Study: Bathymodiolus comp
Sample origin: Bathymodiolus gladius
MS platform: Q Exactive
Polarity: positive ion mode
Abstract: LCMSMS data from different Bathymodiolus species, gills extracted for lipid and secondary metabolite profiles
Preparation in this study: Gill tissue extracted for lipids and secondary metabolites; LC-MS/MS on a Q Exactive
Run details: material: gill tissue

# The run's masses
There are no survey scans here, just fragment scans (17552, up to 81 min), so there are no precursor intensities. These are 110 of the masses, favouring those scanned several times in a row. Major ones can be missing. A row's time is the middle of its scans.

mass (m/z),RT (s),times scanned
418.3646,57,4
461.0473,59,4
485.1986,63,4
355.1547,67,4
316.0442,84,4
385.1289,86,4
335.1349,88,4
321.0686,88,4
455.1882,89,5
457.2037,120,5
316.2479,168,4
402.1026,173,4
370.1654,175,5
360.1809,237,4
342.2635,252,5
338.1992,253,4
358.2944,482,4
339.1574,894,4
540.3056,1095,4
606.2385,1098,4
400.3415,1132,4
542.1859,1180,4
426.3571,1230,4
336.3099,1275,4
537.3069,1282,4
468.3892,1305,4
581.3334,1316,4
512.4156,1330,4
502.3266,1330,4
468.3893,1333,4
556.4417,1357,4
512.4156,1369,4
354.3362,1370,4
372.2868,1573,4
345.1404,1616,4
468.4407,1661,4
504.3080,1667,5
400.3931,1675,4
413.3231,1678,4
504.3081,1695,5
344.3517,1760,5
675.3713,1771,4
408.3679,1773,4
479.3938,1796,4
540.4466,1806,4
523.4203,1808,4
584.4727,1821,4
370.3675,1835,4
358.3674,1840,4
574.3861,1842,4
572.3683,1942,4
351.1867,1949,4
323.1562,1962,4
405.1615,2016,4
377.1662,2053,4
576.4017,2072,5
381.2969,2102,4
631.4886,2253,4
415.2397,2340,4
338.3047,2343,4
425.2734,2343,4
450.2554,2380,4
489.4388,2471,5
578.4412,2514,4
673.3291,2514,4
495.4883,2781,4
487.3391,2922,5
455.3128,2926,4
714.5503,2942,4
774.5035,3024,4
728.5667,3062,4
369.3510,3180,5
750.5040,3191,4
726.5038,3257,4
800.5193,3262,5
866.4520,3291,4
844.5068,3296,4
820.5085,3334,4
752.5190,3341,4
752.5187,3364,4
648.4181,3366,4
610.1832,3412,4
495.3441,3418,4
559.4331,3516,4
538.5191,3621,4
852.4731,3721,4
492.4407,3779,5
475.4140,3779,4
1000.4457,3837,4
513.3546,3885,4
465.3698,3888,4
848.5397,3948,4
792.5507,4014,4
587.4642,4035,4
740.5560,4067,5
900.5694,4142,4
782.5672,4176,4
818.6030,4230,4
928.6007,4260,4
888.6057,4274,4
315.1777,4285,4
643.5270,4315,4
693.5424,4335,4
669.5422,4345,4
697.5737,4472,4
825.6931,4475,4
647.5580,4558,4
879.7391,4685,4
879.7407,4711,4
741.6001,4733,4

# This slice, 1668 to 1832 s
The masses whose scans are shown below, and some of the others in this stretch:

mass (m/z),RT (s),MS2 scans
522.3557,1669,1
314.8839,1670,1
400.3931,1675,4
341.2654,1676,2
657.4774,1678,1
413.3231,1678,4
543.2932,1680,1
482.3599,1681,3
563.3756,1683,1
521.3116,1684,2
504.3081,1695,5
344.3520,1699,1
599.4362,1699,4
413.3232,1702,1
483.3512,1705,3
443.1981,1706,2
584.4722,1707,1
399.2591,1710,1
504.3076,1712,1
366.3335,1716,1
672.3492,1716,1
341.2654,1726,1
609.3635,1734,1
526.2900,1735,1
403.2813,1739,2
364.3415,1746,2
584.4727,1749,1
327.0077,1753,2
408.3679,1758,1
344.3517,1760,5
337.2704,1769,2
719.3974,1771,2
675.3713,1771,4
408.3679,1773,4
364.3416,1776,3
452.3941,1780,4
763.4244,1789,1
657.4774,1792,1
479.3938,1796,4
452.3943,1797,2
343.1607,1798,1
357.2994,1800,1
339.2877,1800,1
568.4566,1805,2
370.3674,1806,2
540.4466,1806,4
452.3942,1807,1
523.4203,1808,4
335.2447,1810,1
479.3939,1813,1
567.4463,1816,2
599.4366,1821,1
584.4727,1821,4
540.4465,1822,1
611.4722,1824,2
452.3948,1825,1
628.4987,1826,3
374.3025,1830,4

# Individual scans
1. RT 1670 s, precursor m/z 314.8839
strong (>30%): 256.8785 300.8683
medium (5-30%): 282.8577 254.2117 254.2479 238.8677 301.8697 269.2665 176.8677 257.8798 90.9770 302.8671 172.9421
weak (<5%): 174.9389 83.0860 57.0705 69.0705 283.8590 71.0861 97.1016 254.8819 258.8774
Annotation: Likely inorganic or metal-containing ion. Estimated probability 0.80.

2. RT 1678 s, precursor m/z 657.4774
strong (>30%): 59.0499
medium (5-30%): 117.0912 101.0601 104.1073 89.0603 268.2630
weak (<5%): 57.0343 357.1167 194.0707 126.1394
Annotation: Likely PPG (11), CC(O)COC(C)COC(C)COC(C)COC(C)COC(C)COC(C)COC(C)COC(C)COC(C)COC(C)CO (C33H68O12, [M+H]+). Estimated probability 0.89.
Peak assignments: 57.0343: C3H5O+; 59.0499: C3H7O+; 89.0603: C4H9O2+ from *COC(C)CO; 101.0601: C5H9O2+; 117.0912: C6H13O2+
Chance of each structure for C33H68O12 [M+H]+: PPG (11), CC(O)COC(C)COC(C)COC(C)COC(C)COC(C)COC(C)COC(C)COC(C)COC(C)COC(C)CO, p=0.89; not listed, p=0.11

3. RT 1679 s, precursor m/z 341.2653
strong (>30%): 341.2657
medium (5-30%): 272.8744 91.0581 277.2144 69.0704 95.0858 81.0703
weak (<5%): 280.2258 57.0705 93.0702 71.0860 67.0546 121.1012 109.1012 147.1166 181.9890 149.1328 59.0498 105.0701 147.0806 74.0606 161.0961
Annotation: Ion formula probably C18H38NaO4+. Estimated probability 0.58.
Peak assignments: 57.0705: C4H9+; 59.0498: C3H7O+; 67.0546: C5H7+; 69.0704: C5H9+; 71.0860: C5H11+; 81.0703: C6H9+; 93.0702: C7H9+; 95.0858: C7H11+; 105.0701: C8H9+; 109.1012: C8H13+; 121.1012: C9H13+; 147.1166: C11H15+; 149.1328: C11H17+; 341.2657: precursor

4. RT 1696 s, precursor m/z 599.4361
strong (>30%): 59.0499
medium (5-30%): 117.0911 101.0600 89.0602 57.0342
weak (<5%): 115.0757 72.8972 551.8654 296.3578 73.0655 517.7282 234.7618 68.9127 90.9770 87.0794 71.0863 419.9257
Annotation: Tentatively CC(O)COC(C)COC(C)COC(C)COC(C)COCC(C)OCC(C)OCC(C)OCC(C)OCC(C)O or a related isomer (C30H62O11, [M+H]+). Estimated probability 0.52.
Peak assignments: 57.0342: C3H5O+; 59.0499: C3H7O+; 89.0602: C4H9O2+; 101.0600: C5H9O2+; 115.0757: C6H11O2+; 117.0911: C6H13O2+

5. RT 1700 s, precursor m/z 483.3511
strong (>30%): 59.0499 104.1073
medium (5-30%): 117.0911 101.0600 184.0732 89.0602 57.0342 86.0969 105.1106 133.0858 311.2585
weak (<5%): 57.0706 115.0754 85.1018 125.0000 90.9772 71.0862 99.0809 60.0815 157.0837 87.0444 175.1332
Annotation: Tentatively CC(O)COC(C)COC(C)COC(C)COCC(C)OCC(C)OCC(C)OCC(C)O or a related isomer (C24H50O9, [M+H]+). Estimated probability 0.50. Class: Organooxygen compounds.
Peak assignments: 57.0342: C3H5O+; 59.0499: C3H7O+; 89.0602: C4H9O2+; 101.0600: C5H9O2+; 117.0911: C6H13O2+; 133.0858: C6H13O3+

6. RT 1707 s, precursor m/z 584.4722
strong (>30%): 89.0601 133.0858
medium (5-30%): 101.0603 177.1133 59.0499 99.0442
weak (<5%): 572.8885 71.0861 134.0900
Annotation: Tentatively CCCCCCCCCCCCCCOCCOCCOCCOCCOCCOCCOCCOCCO or a related isomer (C30H62O9, [M+NH4]+). Estimated probability 0.52. Class: Organooxygen compounds.
Peak assignments: 59.0499: C3H7O+; 71.0861: C5H11+; 89.0601: C4H9O2+; 99.0442: C5H7O2+; 101.0603: C5H9O2+; 133.0858: C6H13O3+; 177.1133: C8H17O4+
Chance of each structure for C30H62O9 [M+NH4]+: CCCCCCCCCCCCCCOCCOCCOCCOCCOCCOCCOCCOCCO, p=0.30; CCCCCCCCCCCCOCC(C)OCC(C)OCCOCCOCCOCCOCCOCCO, p=0.08; not listed, p=0.62

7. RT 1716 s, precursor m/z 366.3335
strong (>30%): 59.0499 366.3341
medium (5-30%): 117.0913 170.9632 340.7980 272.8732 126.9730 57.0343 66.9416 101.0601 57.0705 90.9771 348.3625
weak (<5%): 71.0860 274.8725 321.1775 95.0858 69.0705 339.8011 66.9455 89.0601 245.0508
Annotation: Likely formula C21H45NO2 ([M+Na]+, ion C21H45NNaO2+). Another ion of the same compound would help confirm this. Estimated probability 0.87.
Peak assignments: 57.0343: C3H5O+; 57.0705: C4H9+; 59.0499: C3H7O+; 71.0860: C5H11+; 101.0601: C5H9O2+; 117.0913: C6H13O2+; 366.3341: precursor

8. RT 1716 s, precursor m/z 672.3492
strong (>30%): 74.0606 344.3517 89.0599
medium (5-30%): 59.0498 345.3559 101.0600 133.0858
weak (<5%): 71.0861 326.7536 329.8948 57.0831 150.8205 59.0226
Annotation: Fragments with one fitting formula: 101.0600 C5H9O2+, 89.0599 C4H9O2+, 74.0606 C3H8NO+, 59.0498 C3H7O+.

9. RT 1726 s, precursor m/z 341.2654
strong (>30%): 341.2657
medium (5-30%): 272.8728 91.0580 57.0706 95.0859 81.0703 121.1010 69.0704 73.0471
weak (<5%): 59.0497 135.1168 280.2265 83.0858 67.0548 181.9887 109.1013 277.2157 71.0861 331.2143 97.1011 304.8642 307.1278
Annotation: Ion formula probably C18H38NaO4+. Estimated probability 0.58.
Peak assignments: 57.0706: C4H9+; 59.0497: C3H7O+; 67.0548: C5H7+; 69.0704: C5H9+; 71.0861: C5H11+; 81.0703: C6H9+; 83.0858: C6H11+; 95.0859: C7H11+; 97.1011: C7H13+; 109.1013: C8H13+; 121.1010: C9H13+; 135.1168: C10H15+; 341.2657: precursor

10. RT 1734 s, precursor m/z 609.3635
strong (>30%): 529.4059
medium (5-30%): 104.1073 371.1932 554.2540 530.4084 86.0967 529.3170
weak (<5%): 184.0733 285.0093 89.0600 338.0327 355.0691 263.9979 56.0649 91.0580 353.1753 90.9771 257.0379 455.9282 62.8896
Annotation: Fragments with one fitting formula: 104.1073 C5H14NO+, 86.0967 C5H12N+.

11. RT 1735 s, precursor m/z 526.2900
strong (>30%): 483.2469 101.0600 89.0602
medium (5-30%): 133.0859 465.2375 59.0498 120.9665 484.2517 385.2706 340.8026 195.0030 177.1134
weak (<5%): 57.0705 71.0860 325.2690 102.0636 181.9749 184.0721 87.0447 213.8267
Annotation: Ion formula C25H46NNaO7P+; adduct and structure open. Estimated probability 0.95. Class: Glycerophospholipids.
Peak assignments: 57.0705: C4H9+; 59.0498: C3H7O+; 71.0860: C5H11+; 101.0600: C5H9O2+; 195.0030: C3H9NaO6P+; 465.2375: C23H39NaO6P+ (C2H7NO lost)

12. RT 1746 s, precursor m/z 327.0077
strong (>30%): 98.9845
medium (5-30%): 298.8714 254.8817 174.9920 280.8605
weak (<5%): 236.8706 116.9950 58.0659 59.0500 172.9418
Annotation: Ion formula probably C9H19Cl3O4P+. Estimated probability 0.66. Class: Organic phosphoric acids and derivatives.
Chance of each structure for C9H18Cl3O4P [M+H]+: Tris(1-chloro-2-propyl)phosphate, CC(CCl)OP(=O)(OC(C)CCl)OC(C)CCl, p=0.22; not listed, p=0.78

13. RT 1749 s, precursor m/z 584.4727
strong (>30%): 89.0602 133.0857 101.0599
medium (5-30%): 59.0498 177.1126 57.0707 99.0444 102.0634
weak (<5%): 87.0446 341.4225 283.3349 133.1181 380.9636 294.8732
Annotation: Tentatively CCCCCCCCCCCCCCOCCOCCOCCOCCOCCOCCOCCOCCO or a related isomer (C30H62O9, [M+NH4]+). Estimated probability 0.52. Class: Organooxygen compounds.
Peak assignments: 57.0707: C4H9+; 59.0498: C3H7O+; 89.0602: C4H9O2+; 99.0444: C5H7O2+; 101.0599: C5H9O2+; 133.0857: C6H13O3+; 177.1126: C8H17O4+
Chance of each structure for C30H62O9 [M+NH4]+: CCCCCCCCCCCCCCOCCOCCOCCOCCOCCOCCOCCOCCO, p=0.30; CCCCCCCCCCCCOCC(C)OCC(C)OCCOCCOCCOCCOCCOCCO, p=0.08; not listed, p=0.62

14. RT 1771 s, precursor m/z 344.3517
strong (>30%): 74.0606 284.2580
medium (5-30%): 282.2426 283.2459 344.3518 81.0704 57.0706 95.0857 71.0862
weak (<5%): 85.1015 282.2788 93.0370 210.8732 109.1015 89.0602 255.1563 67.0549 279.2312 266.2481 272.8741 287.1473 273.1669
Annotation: Ion formula probably C21H46NO2+. Estimated probability 0.51.
Peak assignments: 57.0706: C4H9+; 71.0862: C5H11+; 74.0606: C3H8NO+; 81.0704: C6H9+; 85.1015: C6H13+; 95.0857: C7H11+; 344.3518: precursor

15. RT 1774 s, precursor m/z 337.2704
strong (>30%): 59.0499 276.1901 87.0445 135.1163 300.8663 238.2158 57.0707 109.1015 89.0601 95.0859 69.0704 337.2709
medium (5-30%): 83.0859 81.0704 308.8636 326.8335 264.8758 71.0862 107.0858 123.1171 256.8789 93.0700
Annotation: Fragments with one fitting formula: 123.1171 C9H15+, 109.1015 C8H13+, 107.0858 C8H11+, 95.0859 C7H11+, 93.0700 C7H9+, 89.0601 C4H9O2+, 87.0445 C4H7O2+, 83.0859 C6H11+, 81.0704 C6H9+, 71.0862 C5H11+, 69.0704 C5H9+.

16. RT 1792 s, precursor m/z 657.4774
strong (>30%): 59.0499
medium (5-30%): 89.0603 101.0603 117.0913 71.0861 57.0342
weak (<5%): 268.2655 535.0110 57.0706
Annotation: [M+H]+ of C33H68O12; best candidate, uncertain: PPG (11), CC(O)COC(C)COC(C)COC(C)COC(C)COC(C)COC(C)COC(C)COC(C)COC(C)COC(C)CO. Estimated probability 0.68. Class: Organooxygen compounds.
Peak assignments: 57.0342: C3H5O+; 57.0706: C4H9+; 59.0499: C3H7O+; 71.0861: C5H11+; 89.0603: C4H9O2+; 101.0603: C5H9O2+; 117.0913: C6H13O2+
Chance of each structure for C33H68O12 [M+H]+: PPG (11), CC(O)COC(C)COC(C)COC(C)COC(C)COC(C)COC(C)COC(C)COC(C)COC(C)COC(C)CO, p=0.68; not listed, p=0.32

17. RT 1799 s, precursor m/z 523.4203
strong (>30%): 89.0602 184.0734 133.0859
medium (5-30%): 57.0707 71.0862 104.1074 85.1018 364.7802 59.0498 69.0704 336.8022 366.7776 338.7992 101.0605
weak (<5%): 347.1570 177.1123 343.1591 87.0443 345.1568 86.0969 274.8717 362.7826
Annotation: Fragments with one fitting formula: 133.0859 C6H13O3+, 104.1074 C5H14NO+, 101.0605 C5H9O2+, 89.0602 C4H9O2+, 85.1018 C6H13+, 71.0862 C5H11+, 69.0704 C5H9+, 59.0498 C3H7O+.

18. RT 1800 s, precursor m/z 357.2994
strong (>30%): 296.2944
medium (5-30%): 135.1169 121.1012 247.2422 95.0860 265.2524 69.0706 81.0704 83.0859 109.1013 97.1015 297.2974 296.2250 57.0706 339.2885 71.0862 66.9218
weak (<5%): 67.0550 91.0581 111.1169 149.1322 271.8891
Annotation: Ion formula C21H41O4+; adduct and structure open.

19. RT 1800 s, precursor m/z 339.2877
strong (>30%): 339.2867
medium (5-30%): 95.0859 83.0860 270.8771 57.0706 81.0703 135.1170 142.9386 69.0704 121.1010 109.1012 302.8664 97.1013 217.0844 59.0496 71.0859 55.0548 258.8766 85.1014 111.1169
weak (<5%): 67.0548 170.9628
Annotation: Fragments with one fitting formula: 135.1170 C10H15+, 121.1010 C9H13+, 111.1169 C8H15+, 109.1012 C8H13+, 97.1013 C7H13+, 95.0859 C7H11+, 85.1014 C6H13+, 83.0860 C6H11+, 81.0703 C6H9+, 71.0859 C5H11+, 69.0704 C5H9+, 67.0548 C5H7+, 59.0496 C3H7O+, 55.0548 C4H7+.

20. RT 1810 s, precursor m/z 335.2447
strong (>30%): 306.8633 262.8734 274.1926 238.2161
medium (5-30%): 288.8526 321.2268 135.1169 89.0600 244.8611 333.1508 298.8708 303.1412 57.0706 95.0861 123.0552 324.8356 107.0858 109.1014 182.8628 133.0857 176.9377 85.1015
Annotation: Fragments with one fitting formula: 135.1169 C10H15+, 123.0552 C6H7N2O+, 109.1014 C8H13+, 107.0858 C8H11+, 95.0861 C7H11+, 89.0600 C4H9O2+, 85.1015 C6H13+.

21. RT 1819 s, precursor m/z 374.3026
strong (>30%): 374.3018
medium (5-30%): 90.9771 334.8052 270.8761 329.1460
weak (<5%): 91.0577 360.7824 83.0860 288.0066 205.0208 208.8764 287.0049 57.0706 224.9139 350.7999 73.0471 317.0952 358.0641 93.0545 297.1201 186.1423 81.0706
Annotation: Fragments with one fitting formula: 93.0545 C3H9O3+, 83.0860 C6H11+, 81.0706 C6H9+, 57.0706 C4H9+.

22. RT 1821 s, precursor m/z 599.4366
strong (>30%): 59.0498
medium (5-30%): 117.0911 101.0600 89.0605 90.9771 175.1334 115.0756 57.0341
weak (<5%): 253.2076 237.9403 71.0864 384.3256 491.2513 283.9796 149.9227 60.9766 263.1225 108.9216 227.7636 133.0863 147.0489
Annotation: Tentatively CC(O)COC(C)COC(C)COC(C)COC(C)COCC(C)OCC(C)OCC(C)OCC(C)OCC(C)O or a related isomer (C30H62O11, [M+H]+). Estimated probability 0.52. Class: Organooxygen compounds.
Peak assignments: 57.0341: C3H5O+; 59.0498: C3H7O+; 71.0864: C5H11+; 89.0605: C4H9O2+; 101.0600: C5H9O2+; 115.0756: C6H11O2+; 117.0911: C6H13O2+; 175.1334: C9H19O3+

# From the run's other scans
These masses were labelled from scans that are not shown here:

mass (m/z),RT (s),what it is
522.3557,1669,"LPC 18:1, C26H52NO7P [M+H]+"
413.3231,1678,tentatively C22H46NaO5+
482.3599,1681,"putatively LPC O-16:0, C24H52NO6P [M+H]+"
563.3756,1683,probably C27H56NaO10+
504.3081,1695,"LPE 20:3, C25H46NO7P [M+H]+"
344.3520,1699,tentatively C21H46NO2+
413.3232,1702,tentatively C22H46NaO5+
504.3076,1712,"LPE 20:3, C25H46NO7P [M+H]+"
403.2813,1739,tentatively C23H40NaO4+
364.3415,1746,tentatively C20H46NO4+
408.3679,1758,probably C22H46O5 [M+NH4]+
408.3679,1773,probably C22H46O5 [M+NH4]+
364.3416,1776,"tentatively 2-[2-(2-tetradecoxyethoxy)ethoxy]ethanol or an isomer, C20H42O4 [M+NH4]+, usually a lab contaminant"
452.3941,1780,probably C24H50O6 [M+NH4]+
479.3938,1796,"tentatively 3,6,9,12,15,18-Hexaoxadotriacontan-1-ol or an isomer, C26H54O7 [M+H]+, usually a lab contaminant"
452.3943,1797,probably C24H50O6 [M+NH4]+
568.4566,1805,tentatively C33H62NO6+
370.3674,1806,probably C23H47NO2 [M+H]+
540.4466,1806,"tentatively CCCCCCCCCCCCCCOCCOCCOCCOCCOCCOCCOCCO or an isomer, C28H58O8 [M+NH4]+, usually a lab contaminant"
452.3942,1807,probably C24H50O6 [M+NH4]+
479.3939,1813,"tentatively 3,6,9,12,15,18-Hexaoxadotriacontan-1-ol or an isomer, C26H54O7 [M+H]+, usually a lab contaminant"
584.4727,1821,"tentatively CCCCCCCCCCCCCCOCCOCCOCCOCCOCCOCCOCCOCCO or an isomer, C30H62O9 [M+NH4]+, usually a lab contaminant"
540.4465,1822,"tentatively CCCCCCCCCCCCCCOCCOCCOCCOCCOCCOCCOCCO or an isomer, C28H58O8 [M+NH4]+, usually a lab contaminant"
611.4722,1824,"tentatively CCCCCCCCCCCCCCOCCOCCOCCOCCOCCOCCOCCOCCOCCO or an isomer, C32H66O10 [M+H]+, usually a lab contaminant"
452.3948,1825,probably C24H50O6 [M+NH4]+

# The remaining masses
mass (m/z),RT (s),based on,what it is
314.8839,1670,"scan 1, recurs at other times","probably an inorganic or metal-containing ion (perhaps background, or a peak's tail)"
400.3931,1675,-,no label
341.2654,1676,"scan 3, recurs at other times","tentatively C18H38NaO4+ (perhaps background, or a peak's tail)"
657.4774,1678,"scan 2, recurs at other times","likely PPG (11), C33H68O12 [M+H]+, usually a lab contaminant (perhaps background, or a peak's tail)"
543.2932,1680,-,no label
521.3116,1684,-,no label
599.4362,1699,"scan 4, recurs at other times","tentatively CC(O)COC(C)COC(C)COC(C)COC(C)COCC(C)OCC(C)OCC(C)OCC(C)OCC(C)O or an isomer, C30H62O11 [M+H]+, usually a lab contaminant (perhaps background, or a peak's tail)"
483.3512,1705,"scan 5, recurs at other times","tentatively CC(O)COC(C)COC(C)COC(C)COCC(C)OCC(C)OCC(C)OCC(C)O or an isomer, C24H50O9 [M+H]+ (perhaps background, or a peak's tail)"
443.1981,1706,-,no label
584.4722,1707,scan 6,"tentatively CCCCCCCCCCCCCCOCCOCCOCCOCCOCCOCCOCCOCCO or an isomer, C30H62O9 [M+NH4]+, usually a lab contaminant"
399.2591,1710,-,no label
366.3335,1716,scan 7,probably C21H45NO2 [M+Na]+
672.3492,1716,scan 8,no label
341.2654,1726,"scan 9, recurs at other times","tentatively C18H38NaO4+ (perhaps background, or a peak's tail)"
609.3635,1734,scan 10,no label
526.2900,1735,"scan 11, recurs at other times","C25H46NNaO7P+ (perhaps background, or a peak's tail)"
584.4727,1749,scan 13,"tentatively CCCCCCCCCCCCCCOCCOCCOCCOCCOCCOCCOCCOCCO or an isomer, C30H62O9 [M+NH4]+, usually a lab contaminant"
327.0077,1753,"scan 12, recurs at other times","tentatively C9H19Cl3O4P+ (perhaps background, or a peak's tail)"
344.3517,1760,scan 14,tentatively C21H46NO2+
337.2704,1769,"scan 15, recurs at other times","no label (perhaps background, or a peak's tail)"
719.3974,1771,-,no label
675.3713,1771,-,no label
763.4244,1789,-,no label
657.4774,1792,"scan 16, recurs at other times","tentatively PPG (11), C33H68O12 [M+H]+, usually a lab contaminant (perhaps background, or a peak's tail)"
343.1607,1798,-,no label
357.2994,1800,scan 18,probably C21H41O4+
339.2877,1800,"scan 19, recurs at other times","no label (perhaps background, or a peak's tail)"
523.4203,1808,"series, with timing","probably [M+H]+ of the molecule that gives 540.4466 (tentatively CCCCCCCCCCCCCCOCCOCCOCCOCCOCCOCCOCCO or an isomer), usually a lab contaminant"
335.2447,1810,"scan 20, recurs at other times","no label (perhaps background, or a peak's tail)"
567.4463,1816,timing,"probably [M+H]+ of the molecule that gives 584.4727 (tentatively CCCCCCCCCCCCCCOCCOCCOCCOCCOCCOCCOCCOCCO or an isomer), usually a lab contaminant"
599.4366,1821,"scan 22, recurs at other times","tentatively CC(O)COC(C)COC(C)COC(C)COC(C)COCC(C)OCC(C)OCC(C)OCC(C)OCC(C)O or an isomer, C30H62O11 [M+H]+, usually a lab contaminant (perhaps background, or a peak's tail)"
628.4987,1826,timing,"probably [M+NH4]+ of the molecule that gives 611.4722 (tentatively CCCCCCCCCCCCCCOCCOCCOCCOCCOCCOCCOCCOCCOCCO or an isomer), usually a lab contaminant"
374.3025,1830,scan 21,no label

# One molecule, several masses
- At 1806 s, 2 masses probably come from one molecule, tentatively CCCCCCCCCCCCCCOCCOCCOCCOCCOCCOCCOCCO or an isomer (C28H58O8), usually a lab contaminant: 540.4466 [M+NH4]+ and 523.4203 [M+H]+.
- At 1821 s, 2 masses probably come from one molecule, tentatively CCCCCCCCCCCCCCOCCOCCOCCOCCOCCOCCOCCOCCO or an isomer (C30H62O9), usually a lab contaminant: 584.4727 [M+NH4]+ and 567.4463 [M+H]+.
- At 1824 s, 2 masses probably come from one molecule, tentatively CCCCCCCCCCCCCCOCCOCCOCCOCCOCCOCCOCCOCCOCCO or an isomer (C32H66O10), usually a lab contaminant: 611.4722 [M+H]+ and 628.4987 [M+NH4]+.